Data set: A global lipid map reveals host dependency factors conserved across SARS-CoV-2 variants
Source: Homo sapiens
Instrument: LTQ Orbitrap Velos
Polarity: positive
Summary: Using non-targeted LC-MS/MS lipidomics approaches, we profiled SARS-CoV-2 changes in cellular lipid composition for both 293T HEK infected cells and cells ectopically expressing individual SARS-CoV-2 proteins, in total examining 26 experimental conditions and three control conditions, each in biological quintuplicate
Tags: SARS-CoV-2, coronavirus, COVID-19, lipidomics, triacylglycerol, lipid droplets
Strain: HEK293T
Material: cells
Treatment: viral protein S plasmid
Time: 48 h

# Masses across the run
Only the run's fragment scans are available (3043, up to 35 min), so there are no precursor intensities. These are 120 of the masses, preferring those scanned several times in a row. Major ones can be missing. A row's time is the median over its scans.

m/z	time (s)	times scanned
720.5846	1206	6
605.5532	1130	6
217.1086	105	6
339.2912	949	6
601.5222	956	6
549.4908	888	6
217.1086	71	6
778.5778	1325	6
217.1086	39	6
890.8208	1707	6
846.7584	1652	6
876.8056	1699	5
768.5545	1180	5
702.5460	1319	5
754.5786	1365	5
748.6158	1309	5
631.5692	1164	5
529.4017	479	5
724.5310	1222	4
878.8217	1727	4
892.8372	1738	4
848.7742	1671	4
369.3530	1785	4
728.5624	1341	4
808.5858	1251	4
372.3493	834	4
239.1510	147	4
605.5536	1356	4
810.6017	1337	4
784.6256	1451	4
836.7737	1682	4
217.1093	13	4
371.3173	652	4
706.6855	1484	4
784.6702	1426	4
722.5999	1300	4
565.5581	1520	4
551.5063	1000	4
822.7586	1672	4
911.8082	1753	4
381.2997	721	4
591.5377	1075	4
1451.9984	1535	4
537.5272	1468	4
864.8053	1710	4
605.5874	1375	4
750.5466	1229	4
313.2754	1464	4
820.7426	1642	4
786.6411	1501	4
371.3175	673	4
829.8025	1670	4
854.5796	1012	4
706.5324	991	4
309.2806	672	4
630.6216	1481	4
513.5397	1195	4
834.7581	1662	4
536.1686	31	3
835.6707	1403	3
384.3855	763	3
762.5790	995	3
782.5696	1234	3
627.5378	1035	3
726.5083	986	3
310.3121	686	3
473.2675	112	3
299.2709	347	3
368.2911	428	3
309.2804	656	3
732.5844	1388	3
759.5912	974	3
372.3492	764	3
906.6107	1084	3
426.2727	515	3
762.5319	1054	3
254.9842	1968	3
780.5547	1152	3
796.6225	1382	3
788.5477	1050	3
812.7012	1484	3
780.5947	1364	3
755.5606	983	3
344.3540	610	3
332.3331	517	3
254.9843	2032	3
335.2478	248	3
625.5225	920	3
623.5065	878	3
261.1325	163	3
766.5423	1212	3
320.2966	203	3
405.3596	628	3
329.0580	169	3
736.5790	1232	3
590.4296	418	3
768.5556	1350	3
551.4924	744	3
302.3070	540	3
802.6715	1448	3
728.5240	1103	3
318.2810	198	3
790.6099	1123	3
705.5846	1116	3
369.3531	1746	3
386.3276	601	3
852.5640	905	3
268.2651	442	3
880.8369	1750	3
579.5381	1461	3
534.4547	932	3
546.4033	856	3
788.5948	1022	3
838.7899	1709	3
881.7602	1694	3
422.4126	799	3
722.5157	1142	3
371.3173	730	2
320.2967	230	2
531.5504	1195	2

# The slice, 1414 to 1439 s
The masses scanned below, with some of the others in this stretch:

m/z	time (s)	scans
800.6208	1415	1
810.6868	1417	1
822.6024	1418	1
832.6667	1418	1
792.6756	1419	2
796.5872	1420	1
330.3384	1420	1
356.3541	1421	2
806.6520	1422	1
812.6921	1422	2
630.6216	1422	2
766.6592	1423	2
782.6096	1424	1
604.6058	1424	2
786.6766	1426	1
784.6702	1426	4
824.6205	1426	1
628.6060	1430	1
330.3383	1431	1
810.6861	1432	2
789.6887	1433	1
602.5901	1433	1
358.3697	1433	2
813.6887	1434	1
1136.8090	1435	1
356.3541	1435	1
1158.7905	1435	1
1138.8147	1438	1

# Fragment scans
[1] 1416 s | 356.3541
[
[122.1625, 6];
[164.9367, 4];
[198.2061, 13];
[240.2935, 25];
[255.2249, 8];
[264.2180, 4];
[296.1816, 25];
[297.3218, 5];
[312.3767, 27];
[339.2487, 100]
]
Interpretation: Composition C22H46NO2+; not identified further. Some main peaks are unassigned, so the spectrum may be mixed.

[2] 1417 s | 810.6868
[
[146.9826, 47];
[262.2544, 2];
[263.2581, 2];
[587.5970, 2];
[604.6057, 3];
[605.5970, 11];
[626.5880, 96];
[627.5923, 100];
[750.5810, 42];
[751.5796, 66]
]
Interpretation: Tentative composition C48H92NO8+.

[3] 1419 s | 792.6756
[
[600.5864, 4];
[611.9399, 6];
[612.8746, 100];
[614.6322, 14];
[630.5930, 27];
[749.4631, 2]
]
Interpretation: Tentative composition C48H90NO7+. A better scan would help confirm this. Some main peaks are unassigned, so the spectrum may be mixed.

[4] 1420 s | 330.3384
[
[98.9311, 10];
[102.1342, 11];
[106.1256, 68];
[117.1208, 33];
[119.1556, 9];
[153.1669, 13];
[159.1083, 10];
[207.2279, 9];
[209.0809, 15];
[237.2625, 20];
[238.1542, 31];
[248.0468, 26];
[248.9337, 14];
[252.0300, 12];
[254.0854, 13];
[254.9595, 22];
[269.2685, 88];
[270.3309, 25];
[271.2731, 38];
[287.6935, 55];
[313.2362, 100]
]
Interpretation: Tentative composition C20H44NO2+. Some main peaks are unassigned, so the spectrum may be mixed.

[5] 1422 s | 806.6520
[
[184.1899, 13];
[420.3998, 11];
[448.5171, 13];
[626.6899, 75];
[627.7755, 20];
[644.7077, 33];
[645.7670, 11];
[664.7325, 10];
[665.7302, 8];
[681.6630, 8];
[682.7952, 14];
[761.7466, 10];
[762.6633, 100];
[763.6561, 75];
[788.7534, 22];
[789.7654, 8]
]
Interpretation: Tentative composition C46H89NNaO8+. This ion alone may not settle the call.

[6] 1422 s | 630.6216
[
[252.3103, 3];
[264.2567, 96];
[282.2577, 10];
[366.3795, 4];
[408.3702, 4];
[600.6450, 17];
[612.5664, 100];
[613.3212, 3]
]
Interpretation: Tentative composition C42H80NO2+. A better scan would help confirm this. Some main peaks are unassigned, so the spectrum may be mixed.

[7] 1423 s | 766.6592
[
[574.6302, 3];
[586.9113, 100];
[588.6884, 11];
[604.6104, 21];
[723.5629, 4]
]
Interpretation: Composition C46H88NO7+; not identified further. A better scan would help confirm this. Some main peaks are unassigned, so the spectrum may be mixed.

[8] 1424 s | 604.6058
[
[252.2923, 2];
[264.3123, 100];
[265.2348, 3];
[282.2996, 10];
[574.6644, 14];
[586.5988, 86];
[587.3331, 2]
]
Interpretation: Composition C40H78NO2+; not identified further. A better scan would help confirm this. Some main peaks are unassigned, so the spectrum may be mixed.

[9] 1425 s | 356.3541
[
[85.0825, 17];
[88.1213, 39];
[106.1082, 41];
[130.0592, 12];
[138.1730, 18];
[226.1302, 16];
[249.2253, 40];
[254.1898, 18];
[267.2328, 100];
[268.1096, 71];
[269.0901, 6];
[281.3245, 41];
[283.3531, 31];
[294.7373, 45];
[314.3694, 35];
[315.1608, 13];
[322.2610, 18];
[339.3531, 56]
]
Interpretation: Composition C22H46NO2+; not identified further. Some main peaks are unassigned, so the spectrum may be mixed.

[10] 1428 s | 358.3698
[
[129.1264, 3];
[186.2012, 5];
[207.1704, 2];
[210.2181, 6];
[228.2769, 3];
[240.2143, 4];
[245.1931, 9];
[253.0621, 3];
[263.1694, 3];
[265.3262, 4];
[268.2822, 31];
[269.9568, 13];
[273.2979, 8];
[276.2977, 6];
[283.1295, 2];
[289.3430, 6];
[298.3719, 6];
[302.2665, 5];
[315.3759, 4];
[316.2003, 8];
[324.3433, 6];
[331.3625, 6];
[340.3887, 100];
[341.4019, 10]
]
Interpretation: Tentative composition C22H48NO2+.

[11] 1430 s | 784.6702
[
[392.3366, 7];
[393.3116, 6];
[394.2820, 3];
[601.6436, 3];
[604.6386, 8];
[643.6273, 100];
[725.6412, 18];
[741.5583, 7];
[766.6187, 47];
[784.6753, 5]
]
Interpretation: Tentative composition C46H90NO8+. A better scan would help confirm this.
Peak assignments:
643.6273 C40H83O5+
784.6753 C46H90NO8+ precursor

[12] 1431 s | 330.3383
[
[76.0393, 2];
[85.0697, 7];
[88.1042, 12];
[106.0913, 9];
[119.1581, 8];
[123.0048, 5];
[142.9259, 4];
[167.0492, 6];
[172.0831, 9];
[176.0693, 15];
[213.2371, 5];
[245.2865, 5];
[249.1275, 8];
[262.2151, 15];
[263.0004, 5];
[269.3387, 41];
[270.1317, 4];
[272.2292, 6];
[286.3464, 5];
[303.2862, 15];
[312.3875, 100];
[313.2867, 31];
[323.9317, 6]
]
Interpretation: Tentative composition C20H44NO2+. Some main peaks are unassigned, so the spectrum may be mixed.

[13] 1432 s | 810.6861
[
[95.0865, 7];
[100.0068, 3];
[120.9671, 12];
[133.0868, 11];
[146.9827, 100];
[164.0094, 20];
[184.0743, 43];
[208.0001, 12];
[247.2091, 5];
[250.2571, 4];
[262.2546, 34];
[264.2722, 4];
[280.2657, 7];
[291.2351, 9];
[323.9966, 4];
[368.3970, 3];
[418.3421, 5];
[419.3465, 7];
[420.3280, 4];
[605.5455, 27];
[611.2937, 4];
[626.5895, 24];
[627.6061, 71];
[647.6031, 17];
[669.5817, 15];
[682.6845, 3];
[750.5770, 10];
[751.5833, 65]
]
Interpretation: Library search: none. No confident formula. Fragments with one fitting formula: 133.0868 C6H13O3+, 95.0865 C7H11+.

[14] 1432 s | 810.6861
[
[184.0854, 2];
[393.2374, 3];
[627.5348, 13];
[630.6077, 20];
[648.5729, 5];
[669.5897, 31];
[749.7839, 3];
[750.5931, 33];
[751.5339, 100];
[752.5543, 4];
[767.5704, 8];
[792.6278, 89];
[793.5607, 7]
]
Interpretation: Tentative composition C48H92NO8+. A better scan would help confirm this. Some main peaks are unassigned, so the spectrum may be mixed.

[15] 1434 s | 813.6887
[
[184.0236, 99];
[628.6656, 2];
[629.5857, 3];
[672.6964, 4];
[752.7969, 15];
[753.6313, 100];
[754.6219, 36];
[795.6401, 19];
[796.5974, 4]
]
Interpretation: Tentative composition C47H94N2O6P+. A better scan would help confirm this.

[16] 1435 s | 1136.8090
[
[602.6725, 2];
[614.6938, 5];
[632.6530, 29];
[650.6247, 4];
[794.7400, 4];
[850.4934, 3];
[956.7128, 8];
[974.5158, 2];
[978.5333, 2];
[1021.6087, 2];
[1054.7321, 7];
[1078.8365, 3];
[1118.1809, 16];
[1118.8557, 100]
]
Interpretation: Tentative composition C60H114NO18+. A better scan would help confirm this. Some main peaks are unassigned, so the spectrum may be mixed.

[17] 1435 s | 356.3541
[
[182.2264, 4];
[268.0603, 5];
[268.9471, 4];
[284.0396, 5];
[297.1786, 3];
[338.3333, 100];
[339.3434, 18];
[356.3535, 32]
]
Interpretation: Tentative composition C22H46NO2+. Some main peaks are unassigned, so the spectrum may be mixed.

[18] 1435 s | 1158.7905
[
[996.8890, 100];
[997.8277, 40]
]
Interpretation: Tentative composition C60H113NNaO18+. This ion alone may not settle the call.

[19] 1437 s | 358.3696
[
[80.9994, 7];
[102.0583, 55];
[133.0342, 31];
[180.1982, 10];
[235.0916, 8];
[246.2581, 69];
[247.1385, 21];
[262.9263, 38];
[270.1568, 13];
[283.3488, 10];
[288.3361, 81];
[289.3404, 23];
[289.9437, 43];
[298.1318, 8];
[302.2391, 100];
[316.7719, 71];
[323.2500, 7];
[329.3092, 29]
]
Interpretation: Tentative composition C22H48NO2+.

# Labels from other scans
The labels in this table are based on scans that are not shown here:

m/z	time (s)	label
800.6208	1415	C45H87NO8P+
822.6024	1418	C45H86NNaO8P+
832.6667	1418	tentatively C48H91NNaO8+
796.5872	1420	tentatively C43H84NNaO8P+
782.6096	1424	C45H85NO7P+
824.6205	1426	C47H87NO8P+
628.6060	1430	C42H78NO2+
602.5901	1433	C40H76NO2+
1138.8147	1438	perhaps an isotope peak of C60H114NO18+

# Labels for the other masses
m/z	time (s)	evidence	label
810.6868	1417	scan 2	tentatively C48H92NO8+
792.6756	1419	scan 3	tentatively C48H90NO7+ (the spectrum may be mixed)
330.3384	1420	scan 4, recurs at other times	tentatively C20H44NO2+ (the spectrum may be mixed) (perhaps background, or a peak's tail)
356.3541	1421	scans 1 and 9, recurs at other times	probably C22H46NO2+ (the spectrum may be mixed) (perhaps background, or a peak's tail)
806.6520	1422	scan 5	tentatively C46H89NNaO8+
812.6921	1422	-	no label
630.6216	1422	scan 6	tentatively C42H80NO2+ (the spectrum may be mixed)
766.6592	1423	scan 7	probably C46H88NO7+ (the spectrum may be mixed)
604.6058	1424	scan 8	probably C40H78NO2+ (the spectrum may be mixed)
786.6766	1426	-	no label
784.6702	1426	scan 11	tentatively C46H90NO8+
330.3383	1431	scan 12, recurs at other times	tentatively C20H44NO2+ (the spectrum may be mixed) (perhaps background, or a peak's tail)
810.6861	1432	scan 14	tentatively C48H92NO8+ (the spectrum may be mixed)
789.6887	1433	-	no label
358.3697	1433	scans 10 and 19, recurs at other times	tentatively C22H48NO2+ (perhaps background, or a peak's tail)
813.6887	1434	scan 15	tentatively C47H94N2O6P+
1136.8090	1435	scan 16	tentatively C60H114NO18+ (the spectrum may be mixed)
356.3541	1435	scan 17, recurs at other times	tentatively C22H46NO2+ (the spectrum may be mixed) (perhaps background, or a peak's tail)
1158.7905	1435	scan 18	tentatively C60H113NNaO18+